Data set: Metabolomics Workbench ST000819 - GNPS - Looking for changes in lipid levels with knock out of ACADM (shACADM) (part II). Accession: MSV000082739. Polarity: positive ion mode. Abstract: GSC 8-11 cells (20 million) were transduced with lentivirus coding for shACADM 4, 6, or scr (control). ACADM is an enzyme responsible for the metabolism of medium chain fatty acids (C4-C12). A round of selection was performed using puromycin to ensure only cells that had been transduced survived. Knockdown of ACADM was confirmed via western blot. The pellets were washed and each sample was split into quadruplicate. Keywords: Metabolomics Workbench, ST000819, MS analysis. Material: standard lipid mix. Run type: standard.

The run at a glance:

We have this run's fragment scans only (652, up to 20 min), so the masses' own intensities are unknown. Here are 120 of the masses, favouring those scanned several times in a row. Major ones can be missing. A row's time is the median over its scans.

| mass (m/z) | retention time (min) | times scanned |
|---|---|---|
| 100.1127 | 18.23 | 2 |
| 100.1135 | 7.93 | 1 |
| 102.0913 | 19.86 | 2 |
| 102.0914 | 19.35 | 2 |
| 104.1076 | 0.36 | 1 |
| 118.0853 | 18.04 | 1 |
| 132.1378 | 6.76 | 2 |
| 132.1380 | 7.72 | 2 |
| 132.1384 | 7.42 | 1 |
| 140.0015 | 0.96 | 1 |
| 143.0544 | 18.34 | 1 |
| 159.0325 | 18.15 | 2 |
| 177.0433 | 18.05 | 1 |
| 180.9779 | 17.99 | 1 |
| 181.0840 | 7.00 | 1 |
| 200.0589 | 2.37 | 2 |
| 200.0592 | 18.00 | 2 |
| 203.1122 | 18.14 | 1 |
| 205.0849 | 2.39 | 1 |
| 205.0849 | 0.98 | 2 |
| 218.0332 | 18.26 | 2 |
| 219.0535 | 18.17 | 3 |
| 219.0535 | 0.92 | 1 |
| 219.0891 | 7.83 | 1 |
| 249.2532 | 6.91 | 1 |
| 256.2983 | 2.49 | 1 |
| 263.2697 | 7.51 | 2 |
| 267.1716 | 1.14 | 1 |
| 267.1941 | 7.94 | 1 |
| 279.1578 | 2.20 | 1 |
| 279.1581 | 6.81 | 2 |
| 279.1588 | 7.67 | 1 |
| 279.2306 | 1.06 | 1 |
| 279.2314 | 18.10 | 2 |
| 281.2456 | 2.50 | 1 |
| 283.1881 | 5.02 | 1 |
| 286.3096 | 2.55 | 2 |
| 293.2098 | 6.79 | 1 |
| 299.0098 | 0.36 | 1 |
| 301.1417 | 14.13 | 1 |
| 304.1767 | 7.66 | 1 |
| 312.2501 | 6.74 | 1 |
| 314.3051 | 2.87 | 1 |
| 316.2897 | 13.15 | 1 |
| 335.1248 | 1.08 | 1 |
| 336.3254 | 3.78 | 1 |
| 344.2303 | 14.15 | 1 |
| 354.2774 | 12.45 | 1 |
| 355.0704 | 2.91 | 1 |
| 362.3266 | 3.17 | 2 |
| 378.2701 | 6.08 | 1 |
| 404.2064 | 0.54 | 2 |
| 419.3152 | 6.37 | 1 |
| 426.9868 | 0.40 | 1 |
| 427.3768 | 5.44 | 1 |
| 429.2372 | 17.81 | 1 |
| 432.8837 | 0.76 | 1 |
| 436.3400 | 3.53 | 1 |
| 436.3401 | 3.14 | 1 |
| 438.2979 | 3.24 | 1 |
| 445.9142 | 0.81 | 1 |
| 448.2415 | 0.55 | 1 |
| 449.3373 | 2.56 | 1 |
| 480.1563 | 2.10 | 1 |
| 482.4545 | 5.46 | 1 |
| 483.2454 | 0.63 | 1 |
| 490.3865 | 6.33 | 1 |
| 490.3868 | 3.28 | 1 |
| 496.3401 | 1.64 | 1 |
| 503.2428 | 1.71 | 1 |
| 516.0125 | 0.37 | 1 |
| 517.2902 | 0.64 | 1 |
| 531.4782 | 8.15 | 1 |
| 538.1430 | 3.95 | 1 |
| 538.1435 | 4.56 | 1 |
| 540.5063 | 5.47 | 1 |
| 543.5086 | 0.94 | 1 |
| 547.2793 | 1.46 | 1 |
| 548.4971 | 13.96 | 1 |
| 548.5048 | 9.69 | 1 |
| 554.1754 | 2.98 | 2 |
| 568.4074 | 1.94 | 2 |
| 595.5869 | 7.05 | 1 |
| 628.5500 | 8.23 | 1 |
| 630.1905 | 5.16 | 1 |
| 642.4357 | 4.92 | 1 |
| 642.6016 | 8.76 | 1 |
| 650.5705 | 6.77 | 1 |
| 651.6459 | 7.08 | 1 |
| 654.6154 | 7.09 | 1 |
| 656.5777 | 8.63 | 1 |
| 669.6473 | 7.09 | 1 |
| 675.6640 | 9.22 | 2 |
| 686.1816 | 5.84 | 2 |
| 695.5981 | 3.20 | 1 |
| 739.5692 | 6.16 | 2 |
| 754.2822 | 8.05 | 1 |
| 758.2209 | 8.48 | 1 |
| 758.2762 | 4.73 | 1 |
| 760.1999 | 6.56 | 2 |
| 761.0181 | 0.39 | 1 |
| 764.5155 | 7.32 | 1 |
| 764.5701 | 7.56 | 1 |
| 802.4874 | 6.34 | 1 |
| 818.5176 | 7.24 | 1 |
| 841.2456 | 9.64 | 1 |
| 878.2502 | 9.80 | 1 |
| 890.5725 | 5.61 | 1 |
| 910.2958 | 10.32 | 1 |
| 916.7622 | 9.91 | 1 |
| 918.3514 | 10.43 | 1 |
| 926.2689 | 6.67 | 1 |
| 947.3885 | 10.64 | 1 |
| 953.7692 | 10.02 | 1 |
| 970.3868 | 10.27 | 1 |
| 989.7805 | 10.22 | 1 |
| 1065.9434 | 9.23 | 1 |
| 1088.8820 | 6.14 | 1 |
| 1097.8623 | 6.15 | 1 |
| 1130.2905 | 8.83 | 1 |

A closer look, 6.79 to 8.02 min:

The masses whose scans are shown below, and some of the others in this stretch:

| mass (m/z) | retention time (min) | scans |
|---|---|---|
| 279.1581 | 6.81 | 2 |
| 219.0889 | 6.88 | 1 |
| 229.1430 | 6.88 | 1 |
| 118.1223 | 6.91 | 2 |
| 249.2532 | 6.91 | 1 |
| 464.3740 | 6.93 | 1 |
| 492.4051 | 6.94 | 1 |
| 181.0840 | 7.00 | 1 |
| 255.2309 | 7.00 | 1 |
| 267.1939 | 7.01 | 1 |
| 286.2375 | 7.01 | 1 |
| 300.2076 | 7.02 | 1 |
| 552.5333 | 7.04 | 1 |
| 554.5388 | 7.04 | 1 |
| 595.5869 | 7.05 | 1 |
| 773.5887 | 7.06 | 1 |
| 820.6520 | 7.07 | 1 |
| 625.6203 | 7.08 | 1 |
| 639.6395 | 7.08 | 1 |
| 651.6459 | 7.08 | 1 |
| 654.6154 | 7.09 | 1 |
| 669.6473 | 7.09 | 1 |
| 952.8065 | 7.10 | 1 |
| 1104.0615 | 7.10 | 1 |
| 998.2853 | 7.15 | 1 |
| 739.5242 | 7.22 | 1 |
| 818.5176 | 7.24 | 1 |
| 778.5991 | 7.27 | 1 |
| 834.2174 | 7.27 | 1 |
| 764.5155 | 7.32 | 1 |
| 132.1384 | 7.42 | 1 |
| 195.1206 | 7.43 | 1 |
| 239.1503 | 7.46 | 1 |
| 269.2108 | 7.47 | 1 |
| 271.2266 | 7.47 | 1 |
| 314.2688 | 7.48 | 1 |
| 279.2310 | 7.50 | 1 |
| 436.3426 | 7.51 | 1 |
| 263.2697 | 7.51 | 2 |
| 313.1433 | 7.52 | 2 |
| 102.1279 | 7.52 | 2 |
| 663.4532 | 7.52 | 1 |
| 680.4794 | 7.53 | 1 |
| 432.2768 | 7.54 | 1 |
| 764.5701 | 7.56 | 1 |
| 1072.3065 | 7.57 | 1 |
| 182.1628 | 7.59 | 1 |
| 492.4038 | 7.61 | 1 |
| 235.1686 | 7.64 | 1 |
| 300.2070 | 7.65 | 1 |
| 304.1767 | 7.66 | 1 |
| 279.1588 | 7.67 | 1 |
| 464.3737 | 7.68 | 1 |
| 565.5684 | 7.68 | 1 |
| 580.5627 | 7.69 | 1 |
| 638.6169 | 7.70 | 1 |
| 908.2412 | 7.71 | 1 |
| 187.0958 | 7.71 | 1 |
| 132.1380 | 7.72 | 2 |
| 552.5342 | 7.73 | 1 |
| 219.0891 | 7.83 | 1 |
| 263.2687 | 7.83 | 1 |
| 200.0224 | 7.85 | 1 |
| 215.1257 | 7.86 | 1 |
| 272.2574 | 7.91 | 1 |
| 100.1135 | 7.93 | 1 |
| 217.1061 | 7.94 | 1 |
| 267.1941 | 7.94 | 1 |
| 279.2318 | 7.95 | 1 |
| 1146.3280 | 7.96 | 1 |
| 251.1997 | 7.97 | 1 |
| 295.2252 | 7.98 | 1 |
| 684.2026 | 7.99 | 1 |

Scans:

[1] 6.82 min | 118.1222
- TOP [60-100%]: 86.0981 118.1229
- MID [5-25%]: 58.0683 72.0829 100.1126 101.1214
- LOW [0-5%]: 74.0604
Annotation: Ion formula probably C6H16NO+. This spectrum alone may not be enough to confirm it. Some main peaks are unassigned, so the spectrum may be mixed.

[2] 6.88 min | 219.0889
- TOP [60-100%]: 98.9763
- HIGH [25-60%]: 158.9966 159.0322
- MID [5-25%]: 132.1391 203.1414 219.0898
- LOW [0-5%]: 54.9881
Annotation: Reads as metal adduct ion.

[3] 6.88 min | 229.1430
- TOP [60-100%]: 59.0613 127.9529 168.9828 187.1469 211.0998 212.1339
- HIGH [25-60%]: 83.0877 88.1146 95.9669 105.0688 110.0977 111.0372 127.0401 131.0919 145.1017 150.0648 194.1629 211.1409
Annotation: No confident match or formula.

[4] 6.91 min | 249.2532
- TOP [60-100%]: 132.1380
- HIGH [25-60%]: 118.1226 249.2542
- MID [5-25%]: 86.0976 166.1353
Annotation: Fragments with one fitting formula: 132.1380 C7H18NO+, 118.1226 C6H16NO+.

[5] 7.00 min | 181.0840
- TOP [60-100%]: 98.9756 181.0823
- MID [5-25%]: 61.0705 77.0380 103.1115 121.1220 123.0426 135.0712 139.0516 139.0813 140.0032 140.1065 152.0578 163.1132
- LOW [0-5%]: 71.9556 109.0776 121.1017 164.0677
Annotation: Fragments with one fitting formula: 77.0380 C6H5+.

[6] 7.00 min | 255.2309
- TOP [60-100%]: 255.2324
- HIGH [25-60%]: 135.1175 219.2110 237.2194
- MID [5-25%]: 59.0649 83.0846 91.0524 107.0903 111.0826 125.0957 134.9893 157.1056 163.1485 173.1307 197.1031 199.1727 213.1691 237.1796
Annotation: Precursor loses H2O to 237.2194, 2 H2O to 219.2110. Fragments: 219.2110 C16H27+, 135.1175 C10H15+, 125.0957 C8H13O+, 83.0846 C6H11+. Composition C16H31O2+; not identified further.

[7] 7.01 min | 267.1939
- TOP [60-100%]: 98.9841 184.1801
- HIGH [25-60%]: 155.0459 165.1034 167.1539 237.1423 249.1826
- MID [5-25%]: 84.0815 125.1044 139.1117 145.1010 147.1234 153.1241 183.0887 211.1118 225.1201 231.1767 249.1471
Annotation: Precursor loses H2O to 249.1826. Fragments with one fitting formula: 147.1234 C5H15N4O+, 139.1117 C9H15O+.

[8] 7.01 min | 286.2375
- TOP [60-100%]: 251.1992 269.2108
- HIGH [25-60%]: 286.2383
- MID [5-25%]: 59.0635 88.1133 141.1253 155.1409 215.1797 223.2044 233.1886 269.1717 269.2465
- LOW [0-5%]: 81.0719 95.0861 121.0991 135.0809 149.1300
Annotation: Precursor loses NH3 to 269.2108. Assigned ions: 269.2108 C16H29O3+, 251.1992 C16H27O2+, 233.1886 C16H25O+, 223.2044 C15H27O+, 215.1797 C16H23+, 95.0861 C7H11+. Ion formula probably C16H32NO3+.

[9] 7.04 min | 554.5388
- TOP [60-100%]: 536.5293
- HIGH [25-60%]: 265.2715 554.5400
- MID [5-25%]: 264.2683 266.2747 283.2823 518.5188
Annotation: Precursor loses H2O to 536.5293, 2 H2O to 518.5188.

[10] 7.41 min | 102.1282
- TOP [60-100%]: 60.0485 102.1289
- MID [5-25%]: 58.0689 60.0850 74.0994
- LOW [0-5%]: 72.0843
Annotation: Ion formula probably C6H16N+. Some main peaks are unassigned, so the spectrum may be mixed.

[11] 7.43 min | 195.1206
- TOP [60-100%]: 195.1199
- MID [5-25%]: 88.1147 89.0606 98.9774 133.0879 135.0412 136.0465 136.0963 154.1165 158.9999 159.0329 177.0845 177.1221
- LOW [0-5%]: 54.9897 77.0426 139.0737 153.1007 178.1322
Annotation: Precursor loses C3H9N to 136.0465. Fragments with one fitting formula: 136.0963 C5H14NO3+.

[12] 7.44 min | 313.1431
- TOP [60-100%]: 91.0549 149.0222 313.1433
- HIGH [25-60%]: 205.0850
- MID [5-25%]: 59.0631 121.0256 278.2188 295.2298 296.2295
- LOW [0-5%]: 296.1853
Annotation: Ion formula probably C19H21O4+. This spectrum alone may not be enough to confirm it.
Candidates for C19H20O4 [M+H]+, with the chance of each: 0.48 Benzyl butyl phthalate, CCCCOC(=O)c1ccccc1C(=O)OCc1ccccc1 | 0.52 not listed

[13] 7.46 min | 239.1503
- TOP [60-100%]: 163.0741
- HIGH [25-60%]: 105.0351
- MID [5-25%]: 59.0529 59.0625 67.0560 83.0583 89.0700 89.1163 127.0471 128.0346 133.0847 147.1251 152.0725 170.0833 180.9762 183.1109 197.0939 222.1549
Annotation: Fragments with one fitting formula: 89.0700 C3H9N2O+.

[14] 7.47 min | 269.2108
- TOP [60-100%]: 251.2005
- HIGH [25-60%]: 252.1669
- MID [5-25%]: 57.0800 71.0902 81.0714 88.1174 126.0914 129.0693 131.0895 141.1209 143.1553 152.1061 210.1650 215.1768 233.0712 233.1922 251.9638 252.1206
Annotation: Precursor loses H2O to 251.2005.

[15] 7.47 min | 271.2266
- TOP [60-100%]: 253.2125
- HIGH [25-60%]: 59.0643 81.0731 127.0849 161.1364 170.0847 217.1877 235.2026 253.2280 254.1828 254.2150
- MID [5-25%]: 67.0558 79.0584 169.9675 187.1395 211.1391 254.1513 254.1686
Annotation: Unassigned.

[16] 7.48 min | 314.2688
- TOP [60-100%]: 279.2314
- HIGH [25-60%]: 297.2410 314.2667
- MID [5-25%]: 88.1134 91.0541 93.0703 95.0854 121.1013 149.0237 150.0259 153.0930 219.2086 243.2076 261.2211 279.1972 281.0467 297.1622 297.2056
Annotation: Precursor loses H2O + NH3 to 279.2314. Assigned ions: 297.2410 C18H33O3+, 279.2314 C18H31O2+, 261.2211 C18H29O+. C18H36NO3+; most likely C18H32O3 as [M+NH4]+. No structure assigned.

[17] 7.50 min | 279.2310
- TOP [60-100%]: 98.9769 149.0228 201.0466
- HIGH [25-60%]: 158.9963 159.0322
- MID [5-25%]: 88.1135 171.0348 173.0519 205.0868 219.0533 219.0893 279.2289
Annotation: Ion formula probably C18H31O2+. Possibly formed in the source. Some main peaks are unassigned, so the spectrum may be mixed.

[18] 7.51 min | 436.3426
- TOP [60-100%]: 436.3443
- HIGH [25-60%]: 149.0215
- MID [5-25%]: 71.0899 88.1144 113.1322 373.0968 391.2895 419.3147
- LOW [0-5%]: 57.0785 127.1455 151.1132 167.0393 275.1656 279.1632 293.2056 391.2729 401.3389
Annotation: Precursor loses NH3 to 419.3147. Ion formula probably C26H46NO4+. This spectrum alone may not be enough to confirm it.

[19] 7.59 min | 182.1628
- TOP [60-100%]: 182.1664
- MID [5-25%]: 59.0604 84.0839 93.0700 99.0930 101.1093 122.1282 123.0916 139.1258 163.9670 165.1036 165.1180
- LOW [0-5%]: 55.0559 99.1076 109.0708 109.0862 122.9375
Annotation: Fragments with one fitting formula: 59.0604 C2H7N2+.

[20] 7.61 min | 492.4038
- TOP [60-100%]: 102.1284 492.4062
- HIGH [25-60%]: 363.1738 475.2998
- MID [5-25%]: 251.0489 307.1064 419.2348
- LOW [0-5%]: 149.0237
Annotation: Ion formula probably C30H54NO4+. This spectrum alone may not be enough to confirm it.

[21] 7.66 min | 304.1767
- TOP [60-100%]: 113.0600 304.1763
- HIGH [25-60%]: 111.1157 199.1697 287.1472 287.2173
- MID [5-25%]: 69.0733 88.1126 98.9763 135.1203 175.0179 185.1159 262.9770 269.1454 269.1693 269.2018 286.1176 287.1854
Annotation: Ion formula probably C14H26NO6+. This spectrum alone may not be enough to confirm it.

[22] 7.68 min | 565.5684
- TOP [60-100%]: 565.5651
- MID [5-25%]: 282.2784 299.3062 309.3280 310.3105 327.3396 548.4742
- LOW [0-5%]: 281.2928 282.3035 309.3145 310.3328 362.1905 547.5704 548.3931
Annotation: Assigned ions: 310.3105 C20H40NO+, 299.3062 C18H39N2O+, 282.2784 C18H36NO+. Likely N-[2-(hexadecanoylamino)ethyl]octadecanamide, CCCCCCCCCCCCCCCCCC(=O)NCCNC(=O)CCCCCCCCCCCCCCC or a close isomer (C36H72N2O2, [M+H]+).

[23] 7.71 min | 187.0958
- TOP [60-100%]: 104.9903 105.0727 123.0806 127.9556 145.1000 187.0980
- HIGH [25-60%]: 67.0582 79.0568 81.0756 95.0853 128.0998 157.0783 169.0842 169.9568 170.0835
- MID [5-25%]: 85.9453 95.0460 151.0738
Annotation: Precursor loses H2O to 169.0842, 2 H2O to 151.0738, CH2O2 + H2O to 123.0806. C9H15O4+; most likely C9H14O4 as [M+H]+. No structure assigned. Some main peaks are unassigned, so the spectrum may be mixed.

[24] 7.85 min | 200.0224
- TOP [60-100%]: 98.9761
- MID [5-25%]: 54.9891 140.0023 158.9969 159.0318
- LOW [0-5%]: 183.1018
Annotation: Probably not a sample metabolite as such: calcium adduct ion, CaC6H10NO4+.

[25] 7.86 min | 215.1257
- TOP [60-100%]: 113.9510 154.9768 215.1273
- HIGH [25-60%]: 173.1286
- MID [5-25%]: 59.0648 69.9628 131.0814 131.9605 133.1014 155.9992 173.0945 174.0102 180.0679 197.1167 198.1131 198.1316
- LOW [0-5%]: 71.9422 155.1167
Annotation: Unassigned.

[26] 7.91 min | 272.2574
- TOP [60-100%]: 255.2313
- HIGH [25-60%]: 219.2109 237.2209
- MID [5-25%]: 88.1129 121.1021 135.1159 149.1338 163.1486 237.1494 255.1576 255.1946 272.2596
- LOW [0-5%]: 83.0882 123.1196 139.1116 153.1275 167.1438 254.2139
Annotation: Precursor loses NH3 to 255.2313, H2O + NH3 to 237.2209. Candidate ion formulas, none certain: C16H34NO2+ 0.95. Top candidate: [M+H]+ of C16H33NO2. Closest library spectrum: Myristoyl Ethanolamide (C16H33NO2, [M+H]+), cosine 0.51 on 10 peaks; too weak to name it.

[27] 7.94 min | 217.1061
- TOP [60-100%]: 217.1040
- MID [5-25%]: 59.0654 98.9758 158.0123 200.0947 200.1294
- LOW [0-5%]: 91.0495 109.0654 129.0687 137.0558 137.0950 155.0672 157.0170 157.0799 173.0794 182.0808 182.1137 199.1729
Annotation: Fragments with one fitting formula: 109.0654 C7H9O+.

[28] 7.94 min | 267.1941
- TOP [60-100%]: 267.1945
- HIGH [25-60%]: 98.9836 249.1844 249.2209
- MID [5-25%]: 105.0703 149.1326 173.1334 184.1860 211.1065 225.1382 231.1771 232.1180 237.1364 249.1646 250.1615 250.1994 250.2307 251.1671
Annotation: Precursor loses H2O to 249.1844. Fragments with one fitting formula: 149.1326 C11H17+, 105.0703 C8H9+.

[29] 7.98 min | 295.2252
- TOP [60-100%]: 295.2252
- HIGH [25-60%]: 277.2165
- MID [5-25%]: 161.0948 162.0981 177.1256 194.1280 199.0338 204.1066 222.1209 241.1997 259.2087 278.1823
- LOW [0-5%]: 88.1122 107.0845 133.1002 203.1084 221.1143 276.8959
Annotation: Fragments with one fitting formula: 133.1002 C10H13+, 88.1122 C5H14N+.

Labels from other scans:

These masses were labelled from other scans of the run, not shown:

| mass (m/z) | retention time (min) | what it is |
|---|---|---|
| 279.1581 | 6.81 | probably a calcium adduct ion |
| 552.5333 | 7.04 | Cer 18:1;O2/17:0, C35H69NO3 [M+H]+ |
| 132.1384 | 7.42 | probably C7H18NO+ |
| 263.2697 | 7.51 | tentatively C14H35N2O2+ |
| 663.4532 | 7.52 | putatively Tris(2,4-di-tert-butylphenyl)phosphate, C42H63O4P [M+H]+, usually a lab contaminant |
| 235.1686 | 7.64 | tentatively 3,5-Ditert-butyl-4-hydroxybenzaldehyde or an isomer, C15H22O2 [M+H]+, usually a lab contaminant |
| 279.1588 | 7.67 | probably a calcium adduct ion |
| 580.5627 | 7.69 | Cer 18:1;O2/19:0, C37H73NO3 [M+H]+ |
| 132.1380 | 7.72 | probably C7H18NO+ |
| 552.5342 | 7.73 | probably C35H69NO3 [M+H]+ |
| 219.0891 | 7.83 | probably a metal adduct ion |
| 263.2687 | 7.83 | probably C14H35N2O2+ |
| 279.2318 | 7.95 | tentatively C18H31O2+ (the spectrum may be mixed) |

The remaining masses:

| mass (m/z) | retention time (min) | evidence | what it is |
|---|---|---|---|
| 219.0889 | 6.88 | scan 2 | probably a metal adduct ion |
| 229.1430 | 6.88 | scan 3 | unknown |
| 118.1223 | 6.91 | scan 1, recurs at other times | tentatively C6H16NO+ (the spectrum may be mixed) (perhaps background, or a peak's tail) |
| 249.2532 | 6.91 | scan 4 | unknown |
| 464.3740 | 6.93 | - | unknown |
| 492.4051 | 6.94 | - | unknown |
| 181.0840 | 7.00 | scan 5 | unknown |
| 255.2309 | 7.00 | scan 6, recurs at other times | probably C16H31O2+ (perhaps background, or a peak's tail) |
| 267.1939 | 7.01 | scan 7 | unknown |
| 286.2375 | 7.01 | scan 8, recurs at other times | tentatively C16H32NO3+ (perhaps background, or a peak's tail) |
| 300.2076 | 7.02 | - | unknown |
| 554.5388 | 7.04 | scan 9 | unknown |
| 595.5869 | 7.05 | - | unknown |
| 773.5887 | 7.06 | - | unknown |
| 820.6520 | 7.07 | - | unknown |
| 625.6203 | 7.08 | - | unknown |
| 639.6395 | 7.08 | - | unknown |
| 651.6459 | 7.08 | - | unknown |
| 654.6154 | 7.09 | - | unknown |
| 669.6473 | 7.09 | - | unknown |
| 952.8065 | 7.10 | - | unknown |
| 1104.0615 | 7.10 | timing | probably [2M+H]+ of the molecule that gives 552.5333 (Cer 18:1;O2/17:0) |
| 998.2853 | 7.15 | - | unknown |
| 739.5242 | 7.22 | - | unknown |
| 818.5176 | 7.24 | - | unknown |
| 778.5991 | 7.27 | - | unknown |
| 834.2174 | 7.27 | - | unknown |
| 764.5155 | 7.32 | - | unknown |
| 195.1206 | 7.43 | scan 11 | unknown |
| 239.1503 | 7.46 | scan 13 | unknown |
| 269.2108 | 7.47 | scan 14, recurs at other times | unknown (perhaps background, or a peak's tail) |
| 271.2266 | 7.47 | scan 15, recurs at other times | unknown (perhaps background, or a peak's tail) |
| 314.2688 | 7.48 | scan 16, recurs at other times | probably C18H32O3 [M+NH4]+ (perhaps background, or a peak's tail) |
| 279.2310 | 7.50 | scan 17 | tentatively C18H31O2+ (the spectrum may be mixed) |
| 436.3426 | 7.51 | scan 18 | tentatively C26H46NO4+ |
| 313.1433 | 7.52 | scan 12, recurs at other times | tentatively C19H21O4+ (perhaps background, or a peak's tail) |
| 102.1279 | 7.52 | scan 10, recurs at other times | tentatively C6H16N+ (the spectrum may be mixed) (perhaps background, or a peak's tail) |
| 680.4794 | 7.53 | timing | probably [M+NH4]+ of the molecule that gives 663.4532 (putatively Tris(2,4-di-tert-butylphenyl)phosphate), usually a lab contaminant |
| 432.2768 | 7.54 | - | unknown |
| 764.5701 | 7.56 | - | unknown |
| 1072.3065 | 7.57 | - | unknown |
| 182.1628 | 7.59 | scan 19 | unknown |
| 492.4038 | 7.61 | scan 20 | tentatively C30H54NO4+ |
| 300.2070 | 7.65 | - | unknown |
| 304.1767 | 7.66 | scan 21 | tentatively C14H26NO6+ |
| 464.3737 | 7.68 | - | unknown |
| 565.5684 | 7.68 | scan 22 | likely N-[2-(hexadecanoylamino)ethyl]octadecanamide or an isomer, C36H72N2O2 [M+H]+, usually a lab contaminant |
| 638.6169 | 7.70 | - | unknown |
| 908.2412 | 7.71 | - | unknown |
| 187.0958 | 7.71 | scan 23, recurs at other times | probably C9H14O4 [M+H]+ (the spectrum may be mixed) (perhaps background, or a peak's tail) |
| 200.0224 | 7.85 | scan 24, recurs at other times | probably a calcium adduct ion (perhaps background, or a peak's tail) |
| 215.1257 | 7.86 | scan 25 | unknown |
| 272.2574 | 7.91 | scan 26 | unknown |
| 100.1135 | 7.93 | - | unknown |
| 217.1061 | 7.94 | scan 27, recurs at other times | unknown (perhaps background, or a peak's tail) |
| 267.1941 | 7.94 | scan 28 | unknown |
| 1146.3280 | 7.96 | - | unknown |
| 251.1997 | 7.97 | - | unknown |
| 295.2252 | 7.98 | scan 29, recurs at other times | unknown (perhaps background, or a peak's tail) |
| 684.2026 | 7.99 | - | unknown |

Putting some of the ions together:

- At 7.04 min, 2 masses probably come from one molecule, Cer 18:1;O2/17:0 (C35H69NO3): 552.5333 [M+H]+ and 1104.0615 [2M+H]+.
- At 7.52 min, 2 masses probably come from one molecule, putatively Tris(2,4-di-tert-butylphenyl)phosphate (C42H63O4P), usually a lab contaminant: 663.4532 [M+H]+ and 680.4794 [M+NH4]+.